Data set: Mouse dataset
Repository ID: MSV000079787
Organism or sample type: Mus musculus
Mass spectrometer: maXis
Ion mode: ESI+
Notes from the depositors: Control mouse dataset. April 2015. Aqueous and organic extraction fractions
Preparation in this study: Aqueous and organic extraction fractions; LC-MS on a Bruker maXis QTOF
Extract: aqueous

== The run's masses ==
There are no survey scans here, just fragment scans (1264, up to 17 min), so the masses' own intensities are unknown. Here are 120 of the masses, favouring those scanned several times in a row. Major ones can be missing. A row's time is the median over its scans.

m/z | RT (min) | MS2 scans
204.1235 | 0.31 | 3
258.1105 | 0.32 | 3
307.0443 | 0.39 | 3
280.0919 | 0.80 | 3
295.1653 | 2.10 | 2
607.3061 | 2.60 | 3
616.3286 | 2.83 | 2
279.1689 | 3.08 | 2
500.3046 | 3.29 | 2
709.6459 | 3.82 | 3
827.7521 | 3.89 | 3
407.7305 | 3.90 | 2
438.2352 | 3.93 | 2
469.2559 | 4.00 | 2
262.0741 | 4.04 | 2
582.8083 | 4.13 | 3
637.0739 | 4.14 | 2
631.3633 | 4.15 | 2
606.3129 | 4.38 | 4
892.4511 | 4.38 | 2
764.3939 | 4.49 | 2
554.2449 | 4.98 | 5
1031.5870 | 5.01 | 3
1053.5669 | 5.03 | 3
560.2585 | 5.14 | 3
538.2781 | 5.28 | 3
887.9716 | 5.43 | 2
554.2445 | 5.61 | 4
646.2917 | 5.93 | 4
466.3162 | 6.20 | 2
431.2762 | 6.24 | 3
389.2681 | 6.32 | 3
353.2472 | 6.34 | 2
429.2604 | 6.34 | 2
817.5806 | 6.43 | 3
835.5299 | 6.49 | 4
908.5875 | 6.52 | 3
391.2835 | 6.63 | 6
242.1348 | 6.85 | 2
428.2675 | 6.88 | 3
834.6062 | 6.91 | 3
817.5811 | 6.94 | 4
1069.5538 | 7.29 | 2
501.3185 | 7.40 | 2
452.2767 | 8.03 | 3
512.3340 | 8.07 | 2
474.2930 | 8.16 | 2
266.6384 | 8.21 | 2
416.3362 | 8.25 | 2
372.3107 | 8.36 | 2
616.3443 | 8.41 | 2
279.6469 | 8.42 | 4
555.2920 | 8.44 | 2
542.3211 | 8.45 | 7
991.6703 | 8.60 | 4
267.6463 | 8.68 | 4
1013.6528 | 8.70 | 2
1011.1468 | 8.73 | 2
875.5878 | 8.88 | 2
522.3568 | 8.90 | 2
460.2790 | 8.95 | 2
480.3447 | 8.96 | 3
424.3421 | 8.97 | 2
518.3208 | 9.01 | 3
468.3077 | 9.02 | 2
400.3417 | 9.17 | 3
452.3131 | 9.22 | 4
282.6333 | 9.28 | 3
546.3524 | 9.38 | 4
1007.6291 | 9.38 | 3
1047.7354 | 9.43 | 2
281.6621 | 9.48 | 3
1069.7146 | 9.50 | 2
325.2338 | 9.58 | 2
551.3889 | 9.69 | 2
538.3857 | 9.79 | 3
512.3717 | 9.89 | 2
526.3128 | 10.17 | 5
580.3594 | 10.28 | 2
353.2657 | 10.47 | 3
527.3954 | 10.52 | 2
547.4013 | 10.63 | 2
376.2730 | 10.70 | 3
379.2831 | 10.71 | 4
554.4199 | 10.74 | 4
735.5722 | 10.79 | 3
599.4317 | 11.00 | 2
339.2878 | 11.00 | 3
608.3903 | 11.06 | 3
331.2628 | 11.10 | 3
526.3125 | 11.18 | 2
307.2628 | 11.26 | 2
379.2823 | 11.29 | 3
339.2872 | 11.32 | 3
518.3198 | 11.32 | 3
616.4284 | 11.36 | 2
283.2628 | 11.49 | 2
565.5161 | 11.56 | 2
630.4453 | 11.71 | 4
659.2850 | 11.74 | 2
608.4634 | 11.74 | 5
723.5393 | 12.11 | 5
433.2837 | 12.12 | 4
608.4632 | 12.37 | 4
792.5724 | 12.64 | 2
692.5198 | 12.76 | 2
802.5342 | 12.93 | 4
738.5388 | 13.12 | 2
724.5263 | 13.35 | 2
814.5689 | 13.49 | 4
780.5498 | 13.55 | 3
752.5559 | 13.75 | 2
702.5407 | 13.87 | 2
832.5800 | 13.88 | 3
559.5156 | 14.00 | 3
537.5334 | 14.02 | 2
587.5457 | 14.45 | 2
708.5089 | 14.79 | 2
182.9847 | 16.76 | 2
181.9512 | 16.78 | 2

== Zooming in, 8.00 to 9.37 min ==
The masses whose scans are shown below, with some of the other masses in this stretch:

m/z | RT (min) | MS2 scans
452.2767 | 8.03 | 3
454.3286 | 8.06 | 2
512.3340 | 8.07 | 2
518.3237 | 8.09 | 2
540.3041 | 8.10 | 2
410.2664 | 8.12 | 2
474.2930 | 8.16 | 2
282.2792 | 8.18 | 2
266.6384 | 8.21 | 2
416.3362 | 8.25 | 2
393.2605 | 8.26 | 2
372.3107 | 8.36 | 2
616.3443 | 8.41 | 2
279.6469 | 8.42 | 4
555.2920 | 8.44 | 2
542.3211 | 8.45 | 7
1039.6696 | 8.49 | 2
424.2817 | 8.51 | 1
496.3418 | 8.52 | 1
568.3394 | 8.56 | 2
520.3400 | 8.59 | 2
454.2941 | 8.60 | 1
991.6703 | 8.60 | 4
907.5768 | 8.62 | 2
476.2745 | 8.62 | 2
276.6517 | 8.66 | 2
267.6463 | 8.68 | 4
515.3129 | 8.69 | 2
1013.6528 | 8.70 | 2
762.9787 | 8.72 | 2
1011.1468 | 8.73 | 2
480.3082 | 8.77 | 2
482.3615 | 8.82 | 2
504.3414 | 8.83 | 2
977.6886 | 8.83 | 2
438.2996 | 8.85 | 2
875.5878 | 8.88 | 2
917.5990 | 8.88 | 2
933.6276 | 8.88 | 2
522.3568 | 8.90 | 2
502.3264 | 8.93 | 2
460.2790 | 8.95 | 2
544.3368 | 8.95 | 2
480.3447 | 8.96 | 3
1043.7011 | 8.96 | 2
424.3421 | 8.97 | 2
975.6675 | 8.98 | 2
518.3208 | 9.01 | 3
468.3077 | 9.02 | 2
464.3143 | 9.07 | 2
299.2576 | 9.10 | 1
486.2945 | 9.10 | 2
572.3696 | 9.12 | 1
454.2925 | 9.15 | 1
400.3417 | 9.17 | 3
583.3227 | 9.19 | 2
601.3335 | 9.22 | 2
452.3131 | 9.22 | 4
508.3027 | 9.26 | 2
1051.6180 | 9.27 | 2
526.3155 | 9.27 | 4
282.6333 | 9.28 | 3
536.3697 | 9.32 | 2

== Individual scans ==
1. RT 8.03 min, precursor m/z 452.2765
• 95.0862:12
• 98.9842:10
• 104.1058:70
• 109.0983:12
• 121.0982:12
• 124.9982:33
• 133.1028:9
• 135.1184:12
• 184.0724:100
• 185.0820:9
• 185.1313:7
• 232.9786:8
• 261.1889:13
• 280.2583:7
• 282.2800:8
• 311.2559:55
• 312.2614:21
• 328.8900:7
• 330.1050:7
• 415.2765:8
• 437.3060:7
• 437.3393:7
Ion formula C21H43NO7P+; adduct and structure open. Class: Glycerophospholipids.
Annotated peaks:
m/z 311.2559 C19H35O3+ (loss of C2H8NO4P)
m/z 282.2800 C18H36NO+ (loss of C3H7O6P)
m/z 185.1313 C14H17+
m/z 184.0724 C5H15NO4P+
m/z 124.9982 C2H6O4P+
m/z 104.1058 C5H14NO+
m/z 98.9842 H4O4P+
m/z 95.0862 C7H11+

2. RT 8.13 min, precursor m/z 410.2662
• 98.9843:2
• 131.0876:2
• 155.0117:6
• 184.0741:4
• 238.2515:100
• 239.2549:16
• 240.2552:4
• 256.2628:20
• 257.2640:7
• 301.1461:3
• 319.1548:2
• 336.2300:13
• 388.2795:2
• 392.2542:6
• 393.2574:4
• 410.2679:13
Ion formula C19H41NO6P+; adduct and structure open. Class: Glycerophospholipids.
Annotated peaks:
m/z 410.2679 C19H41NO6P+ (precursor)
m/z 392.2542 C19H39NO5P+ (loss of H2O)
m/z 336.2300 C16H35NO4P+ (loss of C3H6O2)
m/z 256.2628 C16H34NO+ (loss of C3H7O5P)
m/z 238.2515 C16H32N+ (loss of C3H9O6P)

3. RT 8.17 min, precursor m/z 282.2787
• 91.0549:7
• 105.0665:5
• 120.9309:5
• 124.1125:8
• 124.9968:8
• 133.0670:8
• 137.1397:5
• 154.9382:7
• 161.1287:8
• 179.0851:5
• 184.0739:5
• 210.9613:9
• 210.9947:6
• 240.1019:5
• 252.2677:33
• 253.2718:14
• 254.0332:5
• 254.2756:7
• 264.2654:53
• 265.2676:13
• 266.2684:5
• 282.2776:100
Ion formula C18H36NO+; adduct and structure open.
Annotated peaks:
m/z 282.2776 C18H36NO+ (precursor)
m/z 264.2654 C18H34N+ (loss of H2O)
m/z 252.2677 C17H34N+ (loss of CH2O)
m/z 124.1125 C8H14N+ (loss of C10H22O)
m/z 91.0549 C7H7+

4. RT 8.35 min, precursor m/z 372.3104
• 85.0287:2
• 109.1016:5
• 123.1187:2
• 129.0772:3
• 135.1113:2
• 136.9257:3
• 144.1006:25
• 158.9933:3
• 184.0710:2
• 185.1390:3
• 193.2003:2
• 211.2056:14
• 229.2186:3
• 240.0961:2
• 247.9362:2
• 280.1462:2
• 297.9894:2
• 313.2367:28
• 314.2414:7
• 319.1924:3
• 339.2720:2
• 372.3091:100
Ion formula C21H42NO4+; adduct and structure open. Class: Fatty Acyls.
Annotated peaks:
m/z 372.3091 C21H42NO4+ (precursor)
m/z 313.2367 C18H33O4+ (loss of C3H9N)
m/z 211.2056 C14H27O+ (loss of C7H15NO3)
m/z 144.1006 C7H14NO2+
m/z 109.1016 C8H13+
m/z 85.0287 C4H5O2+

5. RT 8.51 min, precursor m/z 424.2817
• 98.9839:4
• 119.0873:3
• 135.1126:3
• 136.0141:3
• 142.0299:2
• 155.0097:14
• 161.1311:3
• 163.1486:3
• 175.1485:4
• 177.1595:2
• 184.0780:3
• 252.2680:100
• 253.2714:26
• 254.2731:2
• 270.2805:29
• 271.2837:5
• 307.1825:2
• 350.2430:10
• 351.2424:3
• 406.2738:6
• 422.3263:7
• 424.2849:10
A weak lead: LPE O-15:1, C20H42NO6P, [M+H]+.
Annotated peaks:
m/z 424.2849 C20H43NO6P+ (precursor)
m/z 406.2738 C20H41NO5P+ (loss of H2O)
m/z 350.2430 C17H37NO4P+ (loss of C3H6O2)
m/z 270.2805 C17H36NO+ (loss of C3H7O5P)
m/z 252.2680 C17H34N+ (loss of C3H9O6P)
m/z 175.1485 C13H19+
m/z 155.0097 C3H8O5P+

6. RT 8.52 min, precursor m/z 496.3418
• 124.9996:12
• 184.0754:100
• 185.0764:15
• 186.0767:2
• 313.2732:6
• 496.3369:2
Ion formula C24H51NO7P+; adduct and structure open.
Annotated peaks:
m/z 496.3369 C24H51NO7P+ (precursor)
m/z 313.2732 C19H37O3+ (loss of C5H14NO4P)
m/z 184.0754 C12H10NO+
m/z 124.9996 C2H6O4P+

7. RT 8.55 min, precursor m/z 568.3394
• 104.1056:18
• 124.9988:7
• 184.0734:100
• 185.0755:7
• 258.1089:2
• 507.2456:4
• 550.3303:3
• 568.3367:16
LPC 22:6, C30H50NO7P, [M+H]+; lysophosphatidylcholine by its class-specific fragments.
Annotated peaks:
m/z 568.3367 C30H51NO7P+ (precursor)
m/z 124.9988 C2H6O4P+
m/z 104.1056 C5H14NO+

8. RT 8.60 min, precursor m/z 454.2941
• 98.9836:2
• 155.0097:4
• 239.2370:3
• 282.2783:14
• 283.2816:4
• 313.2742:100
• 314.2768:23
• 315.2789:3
Lipid: LPE 16:0 (C21H44NO7P, [M+H]+). The spectrum gives chain length, not branching or attachment site.
Annotated peaks:
m/z 313.2742 C19H37O3+ (loss of C2H8NO4P)
m/z 282.2783 C18H36NO+ (loss of C3H9O6P)

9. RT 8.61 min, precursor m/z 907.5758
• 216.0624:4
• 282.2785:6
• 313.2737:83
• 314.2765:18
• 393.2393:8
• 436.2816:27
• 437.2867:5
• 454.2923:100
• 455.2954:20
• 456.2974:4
Comes out with scan 8, and together they fit one molecule, C21H44NO7P, as [M+H]+ there and [2M+H]+ here. That would make the ion C42H89N2O14P2+.
Annotated peaks:
m/z 282.2785 C18H36NO+
m/z 216.0624 C5H15NO6P+

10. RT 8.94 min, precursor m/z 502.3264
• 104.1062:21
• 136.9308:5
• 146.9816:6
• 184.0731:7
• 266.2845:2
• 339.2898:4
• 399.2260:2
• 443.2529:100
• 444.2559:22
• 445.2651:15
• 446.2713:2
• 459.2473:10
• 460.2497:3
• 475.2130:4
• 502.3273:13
Level 3: C24H50NO6P | [M+Na]+ | LPC O-16:1 or isomer.
Annotated peaks:
m/z 502.3273 C24H50NNaO6P+ (precursor)
m/z 445.2651 C21H43NaO6P+ (loss of C3H7N)
m/z 443.2529 C21H41NaO6P+ (loss of C3H9N)
m/z 399.2260 C19H37NaO5P+ (loss of C5H13NO)
m/z 146.9816 C2H5NaO4P+
m/z 104.1062 C5H14NO+

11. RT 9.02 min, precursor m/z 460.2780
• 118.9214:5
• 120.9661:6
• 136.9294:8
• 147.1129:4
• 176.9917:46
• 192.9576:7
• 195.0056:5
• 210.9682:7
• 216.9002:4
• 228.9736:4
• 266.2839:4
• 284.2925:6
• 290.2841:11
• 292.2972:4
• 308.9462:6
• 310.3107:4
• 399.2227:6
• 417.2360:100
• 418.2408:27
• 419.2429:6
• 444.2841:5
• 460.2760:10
A weak lead: LPE O-16:1, C21H44NO6P, [M+Na]+.
Annotated peaks:
m/z 460.2760 C21H44NNaO6P+ (precursor)
m/z 417.2360 C19H39NaO6P+ (loss of C2H5N)
m/z 399.2227 C19H37NaO5P+ (loss of C2H7NO)
m/z 310.3107 C20H40NO+ (loss of CH4NaO5P)
m/z 290.2841 C20H36N+
m/z 284.2925 C18H38NO+ (loss of C3H6NaO5P)
m/z 176.9917 C3H7NaO5P+

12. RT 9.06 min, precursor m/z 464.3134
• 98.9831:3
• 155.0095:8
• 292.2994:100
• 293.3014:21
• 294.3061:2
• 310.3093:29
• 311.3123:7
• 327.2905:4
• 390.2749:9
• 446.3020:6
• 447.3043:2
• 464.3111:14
Ion formula C23H47NO6P+; adduct and structure open. Class: Glycerophospholipids.
Annotated peaks:
m/z 464.3111 C23H47NO6P+ (precursor)
m/z 446.3020 C23H45NO5P+ (loss of H2O)
m/z 390.2749 C20H41NO4P+ (loss of C3H6O2)
m/z 310.3093 C20H40NO+ (loss of C3H7O5P)
m/z 292.2994 C20H38N+ (loss of C3H9O6P)
m/z 155.0095 C3H8O5P+

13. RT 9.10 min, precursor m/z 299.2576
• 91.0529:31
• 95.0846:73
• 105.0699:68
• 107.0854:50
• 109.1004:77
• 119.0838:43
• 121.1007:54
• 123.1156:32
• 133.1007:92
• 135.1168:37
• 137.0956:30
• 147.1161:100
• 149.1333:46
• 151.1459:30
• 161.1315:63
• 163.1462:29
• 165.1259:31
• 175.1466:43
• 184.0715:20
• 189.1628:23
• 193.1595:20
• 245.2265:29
Ion formula C18H35O3+; adduct and structure open.
Annotated peaks:
m/z 245.2265 C18H29+ (loss of 3 H2O)
m/z 163.1462 C12H19+
m/z 161.1315 C12H17+
m/z 149.1333 C11H17+
m/z 147.1161 C11H15+
m/z 137.0956 C9H13O+
m/z 135.1168 C10H15+
m/z 133.1007 C10H13+
m/z 123.1156 C9H15+ (loss of C9H20O3)
m/z 121.1007 C9H13+
m/z 119.0838 C9H11+
m/z 109.1004 C8H13+ (loss of C10H22O3)
m/z 107.0854 C8H11+
m/z 105.0699 C8H9+
m/z 95.0846 C7H11+
m/z 91.0529 C7H7+

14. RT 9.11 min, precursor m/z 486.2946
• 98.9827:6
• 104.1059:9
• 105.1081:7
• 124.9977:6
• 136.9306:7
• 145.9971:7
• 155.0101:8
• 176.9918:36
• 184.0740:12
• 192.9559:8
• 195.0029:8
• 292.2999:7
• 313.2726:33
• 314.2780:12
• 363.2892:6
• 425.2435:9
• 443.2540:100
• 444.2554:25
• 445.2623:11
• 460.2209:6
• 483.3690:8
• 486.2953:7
Probably LPE O-18:2, C23H46NO6P, as [M+Na]+.
Annotated peaks:
m/z 486.2953 C23H46NNaO6P+ (precursor)
m/z 443.2540 C21H41NaO6P+ (loss of C2H5N)
m/z 425.2435 C21H39NaO5P+ (loss of C2H7NO)
m/z 313.2726 C19H37O3+ (loss of C4H9NNaO3P)
m/z 292.2999 C20H38N+ (loss of C3H8NaO6P)
m/z 176.9918 C3H7NaO5P+
m/z 145.9971 C2H6NNaO3P+
m/z 104.1059 C5H14NO+

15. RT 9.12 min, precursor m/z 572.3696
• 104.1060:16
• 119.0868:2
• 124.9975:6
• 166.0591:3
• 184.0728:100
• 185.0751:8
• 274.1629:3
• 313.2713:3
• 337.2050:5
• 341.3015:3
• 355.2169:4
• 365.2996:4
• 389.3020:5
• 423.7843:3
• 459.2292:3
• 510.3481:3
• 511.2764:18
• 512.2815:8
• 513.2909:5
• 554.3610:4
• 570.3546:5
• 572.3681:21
[M+H]+ of LPC 22:4, C30H54NO7P.
Annotated peaks:
m/z 572.3681 C30H55NO7P+ (precursor)
m/z 554.3610 C30H53NO6P+ (loss of H2O)
m/z 513.2909 C27H46O7P+ (loss of C3H9N)
m/z 389.3020 C25H41O3+ (loss of C5H14NO4P)
m/z 184.0728 C5H15NO4P+
m/z 104.1060 C5H14NO+

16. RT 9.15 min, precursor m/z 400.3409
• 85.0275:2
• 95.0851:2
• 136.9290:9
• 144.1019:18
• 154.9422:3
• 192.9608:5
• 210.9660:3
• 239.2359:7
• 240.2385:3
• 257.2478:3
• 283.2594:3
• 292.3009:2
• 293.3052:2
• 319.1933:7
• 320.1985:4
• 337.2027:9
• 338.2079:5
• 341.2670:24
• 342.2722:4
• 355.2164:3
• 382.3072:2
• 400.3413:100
Ion formula C23H46NO4+; adduct and structure open. Class: Fatty Acyls.
Annotated peaks:
m/z 400.3413 C23H46NO4+ (precursor)
m/z 341.2670 C20H37O4+ (loss of C3H9N)
m/z 292.3009 C20H38N+ (loss of C3H8O4)
m/z 283.2594 C18H35O2+ (loss of C5H11NO2)
m/z 257.2478 C16H33O2+ (loss of C7H13NO2)
m/z 239.2359 C16H31O+ (loss of C7H15NO3)
m/z 144.1019 C7H14NO2+
m/z 95.0851 C7H11+
m/z 85.0275 C4H5O2+

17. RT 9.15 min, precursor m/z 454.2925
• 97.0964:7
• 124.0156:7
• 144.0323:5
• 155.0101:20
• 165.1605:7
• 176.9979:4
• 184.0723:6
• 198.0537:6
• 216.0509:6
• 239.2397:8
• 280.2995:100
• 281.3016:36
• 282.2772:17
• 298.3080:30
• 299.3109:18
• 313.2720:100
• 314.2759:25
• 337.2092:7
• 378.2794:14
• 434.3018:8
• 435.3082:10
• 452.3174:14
Ion formula C21H45NO7P+; adduct and structure open. Class: Glycerophospholipids.
Annotated peaks:
m/z 313.2720 C19H37O3+ (loss of C2H8NO4P)
m/z 298.3080 C19H40NO+ (loss of C2H5O6P)
m/z 282.2772 C18H36NO+ (loss of C3H9O6P)
m/z 280.2995 C19H38N+ (loss of C2H7O7P)
m/z 184.0723 C5H15NO4P+
m/z 155.0101 C3H8O5P+
m/z 124.0156 C2H7NO3P+

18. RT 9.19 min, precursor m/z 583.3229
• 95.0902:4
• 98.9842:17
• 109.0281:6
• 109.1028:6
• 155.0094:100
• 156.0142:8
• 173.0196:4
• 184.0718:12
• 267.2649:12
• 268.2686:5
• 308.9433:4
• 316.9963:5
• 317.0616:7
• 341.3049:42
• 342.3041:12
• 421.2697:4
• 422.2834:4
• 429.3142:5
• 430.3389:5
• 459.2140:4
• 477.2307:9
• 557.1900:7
Probably LPI 18:0, C27H53O12P, as [M+H-H2O]+.
Annotated peaks:
m/z 429.3142 C24H46O4P+ (loss of C3H6O7)
m/z 421.2697 C21H42O6P+ (loss of C6H10O5)
m/z 341.3049 C21H41O3+
m/z 267.2649 C18H35O+
m/z 173.0196 C3H10O6P+
m/z 155.0094 C3H8O5P+
m/z 109.0281 C6H5O2+
m/z 98.9842 H4O4P+

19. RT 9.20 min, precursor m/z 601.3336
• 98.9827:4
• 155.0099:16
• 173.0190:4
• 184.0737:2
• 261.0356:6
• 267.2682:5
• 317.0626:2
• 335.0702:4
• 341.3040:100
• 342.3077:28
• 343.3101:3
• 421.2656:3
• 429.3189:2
Appears at about the same time as scan 18, and the two masses fit one molecule, C27H53O12P, as [M+H-H2O]+ there and [M+H]+ here. Probably LPI 18:0, C27H53O12P, as [M+H]+.
Annotated peaks:
m/z 341.3040 C21H41O3+
m/z 267.2682 C18H35O+
m/z 261.0356 C6H14O9P+
m/z 173.0190 C3H10O6P+
m/z 155.0099 C3H8O5P+

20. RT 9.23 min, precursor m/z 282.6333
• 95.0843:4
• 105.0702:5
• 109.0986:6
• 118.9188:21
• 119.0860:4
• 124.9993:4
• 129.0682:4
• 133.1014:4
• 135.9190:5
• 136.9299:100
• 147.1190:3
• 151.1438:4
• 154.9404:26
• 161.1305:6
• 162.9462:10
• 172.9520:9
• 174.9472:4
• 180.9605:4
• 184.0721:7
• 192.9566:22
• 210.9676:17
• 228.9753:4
Likely inorganic or metal-containing ion.

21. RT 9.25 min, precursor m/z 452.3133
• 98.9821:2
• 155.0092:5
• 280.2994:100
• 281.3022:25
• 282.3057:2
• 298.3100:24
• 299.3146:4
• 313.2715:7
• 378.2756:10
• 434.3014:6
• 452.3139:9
A weak lead: LPE O-17:1, C22H46NO6P, [M+H]+.
Annotated peaks:
m/z 452.3139 C22H47NO6P+ (precursor)
m/z 434.3014 C22H45NO5P+ (loss of H2O)
m/z 378.2756 C19H41NO4P+ (loss of C3H6O2)
m/z 313.2715 C19H37O3+ (loss of C3H10NO3P)
m/z 298.3100 C19H40NO+ (loss of C3H7O5P)
m/z 280.2994 C19H38N+ (loss of C3H9O6P)
m/z 155.0092 C3H8O5P+

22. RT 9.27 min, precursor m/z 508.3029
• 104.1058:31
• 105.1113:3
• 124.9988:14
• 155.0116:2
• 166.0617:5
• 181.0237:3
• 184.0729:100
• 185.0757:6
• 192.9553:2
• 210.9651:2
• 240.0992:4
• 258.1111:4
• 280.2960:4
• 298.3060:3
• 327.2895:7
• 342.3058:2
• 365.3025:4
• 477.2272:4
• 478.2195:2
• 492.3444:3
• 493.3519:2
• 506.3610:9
Ion C24H47NO8P+, likely [M+H]+ of C24H46NO8P; structure open. Class: Glycerophospholipids.
Annotated peaks:
m/z 365.3025 C23H41O3+ (loss of CH6NO5P)
m/z 327.2895 C20H39O3+ (loss of C4H8NO5P)
m/z 184.0729 C5H15NO4P+
m/z 166.0617 C5H13NO3P+
m/z 124.9988 C2H6O4P+
m/z 104.1058 C5H14NO+

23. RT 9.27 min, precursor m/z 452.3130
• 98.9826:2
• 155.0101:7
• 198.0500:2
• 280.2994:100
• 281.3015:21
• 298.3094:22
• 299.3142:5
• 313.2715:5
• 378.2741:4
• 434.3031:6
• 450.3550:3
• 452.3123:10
A weak lead: LPE O-17:1, C22H46NO6P, [M+H]+.
Annotated peaks:
m/z 452.3123 C22H47NO6P+ (precursor)
m/z 434.3031 C22H45NO5P+ (loss of H2O)
m/z 313.2715 C19H37O3+ (loss of C3H10NO3P)
m/z 298.3094 C19H40NO+ (loss of C3H7O5P)
m/z 280.2994 C19H38N+ (loss of C3H9O6P)
m/z 155.0101 C3H8O5P+

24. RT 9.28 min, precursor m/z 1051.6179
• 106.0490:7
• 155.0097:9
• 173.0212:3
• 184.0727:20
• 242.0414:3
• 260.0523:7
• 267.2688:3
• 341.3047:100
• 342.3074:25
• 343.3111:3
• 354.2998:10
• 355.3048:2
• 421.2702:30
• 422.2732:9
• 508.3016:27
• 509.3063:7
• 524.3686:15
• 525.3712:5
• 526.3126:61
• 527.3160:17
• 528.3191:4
Ion formula C48H97N2O18P2+; adduct and structure open. Class: Glycerophospholipids.
Annotated peaks:
m/z 354.2998 C21H40NO3+
m/z 184.0727 C5H15NO4P+
m/z 155.0097 C3H8O5P+
m/z 106.0490 C3H8NO3+

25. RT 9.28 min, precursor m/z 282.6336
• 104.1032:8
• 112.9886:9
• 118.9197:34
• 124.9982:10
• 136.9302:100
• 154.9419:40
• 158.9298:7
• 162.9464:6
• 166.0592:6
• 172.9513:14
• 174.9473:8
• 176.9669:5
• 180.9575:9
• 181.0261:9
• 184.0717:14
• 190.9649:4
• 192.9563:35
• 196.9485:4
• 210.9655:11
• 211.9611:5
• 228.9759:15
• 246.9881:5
Likely inorganic or metal-containing ion.

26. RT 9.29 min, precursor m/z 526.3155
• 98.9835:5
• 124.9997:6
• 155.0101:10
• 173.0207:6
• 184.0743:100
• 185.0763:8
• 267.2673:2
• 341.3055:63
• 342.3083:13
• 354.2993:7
A weak lead: LPS 18:0, C24H48NO9P, [M+H]+.
Annotated peaks:
m/z 354.2993 C21H40NO3+ (loss of C3H9O6P)
m/z 341.3055 C21H41O3+ (loss of C3H8NO6P)
m/z 173.0207 C3H10O6P+
m/z 155.0101 C3H8O5P+
m/z 124.9997 C2H6O4P+
m/z 98.9835 H4O4P+

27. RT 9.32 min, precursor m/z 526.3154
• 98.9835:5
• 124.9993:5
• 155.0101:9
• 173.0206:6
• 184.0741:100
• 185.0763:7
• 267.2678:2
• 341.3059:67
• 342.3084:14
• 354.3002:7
A weak lead: LPS 18:0, C24H48NO9P, [M+H]+.
Annotated peaks:
m/z 354.3002 C21H40NO3+ (loss of C3H9O6P)
m/z 341.3059 C21H41O3+ (loss of C3H8NO6P)
m/z 173.0206 C3H10O6P+
m/z 155.0101 C3H8O5P+
m/z 124.9993 C2H6O4P+
m/z 98.9835 H4O4P+

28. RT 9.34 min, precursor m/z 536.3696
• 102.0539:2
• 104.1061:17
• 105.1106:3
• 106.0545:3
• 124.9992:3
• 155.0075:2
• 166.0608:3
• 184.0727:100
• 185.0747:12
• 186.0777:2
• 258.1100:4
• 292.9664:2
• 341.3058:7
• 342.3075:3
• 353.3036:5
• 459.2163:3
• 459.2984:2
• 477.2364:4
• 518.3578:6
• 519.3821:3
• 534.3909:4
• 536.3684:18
LPC 19:1, C27H54NO7P, [M+H]+; lysophosphatidylcholine by its class-specific fragments.
Annotated peaks:
m/z 536.3684 C27H55NO7P+ (precursor)
m/z 518.3578 C27H53NO6P+ (loss of H2O)
m/z 353.3036 C22H41O3+ (loss of C5H14NO4P)
m/z 184.0727 C5H15NO4P+
m/z 104.1061 C5H14NO+

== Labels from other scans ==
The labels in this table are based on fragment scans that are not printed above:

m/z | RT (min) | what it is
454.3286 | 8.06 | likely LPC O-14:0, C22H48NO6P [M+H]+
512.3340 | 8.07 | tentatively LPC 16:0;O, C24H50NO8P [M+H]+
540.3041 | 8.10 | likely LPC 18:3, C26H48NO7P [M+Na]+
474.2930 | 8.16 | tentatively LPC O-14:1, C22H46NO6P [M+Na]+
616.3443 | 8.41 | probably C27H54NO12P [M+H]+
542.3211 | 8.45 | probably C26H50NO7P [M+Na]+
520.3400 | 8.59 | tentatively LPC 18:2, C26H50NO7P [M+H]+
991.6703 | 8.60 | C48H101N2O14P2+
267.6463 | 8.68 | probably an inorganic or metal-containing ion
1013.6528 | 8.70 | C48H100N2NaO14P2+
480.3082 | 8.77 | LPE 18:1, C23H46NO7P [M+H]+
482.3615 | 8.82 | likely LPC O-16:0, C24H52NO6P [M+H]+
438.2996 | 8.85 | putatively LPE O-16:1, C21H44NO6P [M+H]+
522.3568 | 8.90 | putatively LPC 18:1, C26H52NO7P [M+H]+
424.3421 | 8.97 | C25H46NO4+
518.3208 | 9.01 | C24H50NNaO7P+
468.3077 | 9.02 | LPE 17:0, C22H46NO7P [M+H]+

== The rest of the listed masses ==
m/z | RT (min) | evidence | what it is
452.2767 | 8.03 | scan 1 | C21H43NO7P+
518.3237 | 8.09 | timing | probably [M+H]+ of the molecule that gives 540.3041 (likely LPC 18:3)
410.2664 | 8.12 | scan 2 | C19H41NO6P+
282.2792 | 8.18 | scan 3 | C18H36NO+
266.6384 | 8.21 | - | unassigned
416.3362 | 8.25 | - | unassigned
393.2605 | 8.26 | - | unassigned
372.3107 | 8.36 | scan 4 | C21H42NO4+
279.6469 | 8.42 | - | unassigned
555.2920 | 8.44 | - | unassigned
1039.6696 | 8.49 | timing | probably [2M+H]+ of the molecule that gives 542.3211 (C26H50NO7P)
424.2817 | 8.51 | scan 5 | tentatively LPE O-15:1, C20H42NO6P [M+H]+
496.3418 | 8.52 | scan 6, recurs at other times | C24H51NO7P+ (perhaps background, or a peak's tail)
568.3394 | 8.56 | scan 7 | LPC 22:6, C30H50NO7P [M+H]+
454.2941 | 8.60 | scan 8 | LPE 16:0, C21H44NO7P [M+H]+
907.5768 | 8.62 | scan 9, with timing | probably [2M+H]+ of the molecule that gives 454.2941 (LPE 16:0)
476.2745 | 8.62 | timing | probably [M+Na]+ of the molecule that gives 454.2941 (LPE 16:0)
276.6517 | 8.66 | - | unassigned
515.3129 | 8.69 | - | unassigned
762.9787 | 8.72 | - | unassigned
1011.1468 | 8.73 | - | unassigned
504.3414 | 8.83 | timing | probably [M+Na]+ of the molecule that gives 482.3615 (likely LPC O-16:0)
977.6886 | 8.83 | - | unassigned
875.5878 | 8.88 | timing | probably [2M+H]+ of the molecule that gives 438.2996 (putatively LPE O-16:1)
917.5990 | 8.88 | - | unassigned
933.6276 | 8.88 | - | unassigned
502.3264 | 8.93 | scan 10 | tentatively LPC O-16:1 or an isomer, C24H50NO6P [M+Na]+
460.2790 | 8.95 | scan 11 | tentatively LPE O-16:1, C21H44NO6P [M+Na]+
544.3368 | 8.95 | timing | probably [M+Na]+ of the molecule that gives 522.3568 (putatively LPC 18:1)
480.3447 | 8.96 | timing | probably [M+H]+ of the molecule that gives 502.3264 (tentatively LPC O-16:1 or an isomer)
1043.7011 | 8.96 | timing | probably [2M+H]+ of the molecule that gives 522.3568 (putatively LPC 18:1)
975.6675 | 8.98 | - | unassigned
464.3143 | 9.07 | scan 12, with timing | probably [M+H]+ of the molecule that gives 486.2945 (likely LPE O-18:2)
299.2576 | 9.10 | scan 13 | C18H35O3+
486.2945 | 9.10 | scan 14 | likely LPE O-18:2, C23H46NO6P [M+Na]+
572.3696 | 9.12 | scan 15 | LPC 22:4, C30H54NO7P [M+H]+
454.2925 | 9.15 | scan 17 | C21H45NO7P+
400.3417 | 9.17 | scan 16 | C23H46NO4+
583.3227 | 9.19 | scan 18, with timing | probably [M+H-H2O]+ of the molecule that gives 601.3335 (likely LPI 18:0)
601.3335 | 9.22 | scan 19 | likely LPI 18:0, C27H53O12P [M+H]+
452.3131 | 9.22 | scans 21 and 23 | tentatively LPE O-17:1, C22H46NO6P [M+H]+
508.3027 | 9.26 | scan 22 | probably C24H46NO8P [M+H]+
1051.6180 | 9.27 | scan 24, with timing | probably [2M+H]+ of the molecule that gives 526.3155 (tentatively LPS 18:0)
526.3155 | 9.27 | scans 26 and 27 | tentatively LPS 18:0, C24H48NO9P [M+H]+
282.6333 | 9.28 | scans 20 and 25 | probably an inorganic or metal-containing ion
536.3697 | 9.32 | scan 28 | LPC 19:1, C27H54NO7P [M+H]+

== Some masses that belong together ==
- At 8.10 min, 2 masses probably come from one molecule, likely LPC 18:3 (C26H48NO7P): 540.3041 [M+Na]+ and 518.3237 [M+H]+.
- At 8.45 min, 2 masses probably come from one molecule, C26H50NO7P: 542.3211 [M+Na]+ and 1039.6696 [2M+H]+.
- At 8.60 min, 3 masses probably come from one molecule, LPE 16:0 (C21H44NO7P): 454.2941 [M+H]+, 476.2745 [M+Na]+ and 907.5768 [2M+H]+.
- At 8.82 min, 2 masses probably come from one molecule, likely LPC O-16:0 (C24H52NO6P): 482.3615 [M+H]+ and 504.3414 [M+Na]+.
- At 8.85 min, 2 masses probably come from one molecule, putatively LPE O-16:1 (C21H44NO6P): 438.2996 [M+H]+ and 875.5878 [2M+H]+.
- At 8.90 min, 3 masses probably come from one molecule, putatively LPC 18:1 (C26H52NO7P): 522.3568 [M+H]+, 544.3368 [M+Na]+ and 1043.7011 [2M+H]+.
- At 8.93 min, 2 masses probably come from one molecule, tentatively LPC O-16:1 or an isomer (C24H50NO6P): 502.3264 [M+Na]+ and 480.3447 [M+H]+.
- At 9.10 min, 2 masses probably come from one molecule, likely LPE O-18:2 (C23H46NO6P): 486.2945 [M+Na]+ and 464.3143 [M+H]+.
- At 9.22 min, 2 masses probably come from one molecule, likely LPI 18:0 (C27H53O12P): 601.3335 [M+H]+ and 583.3227 [M+H-H2O]+.
- At 9.27 min, 2 masses probably come from one molecule, tentatively LPS 18:0 (C24H48NO9P): 526.3155 [M+H]+ and 1051.6180 [2M+H]+.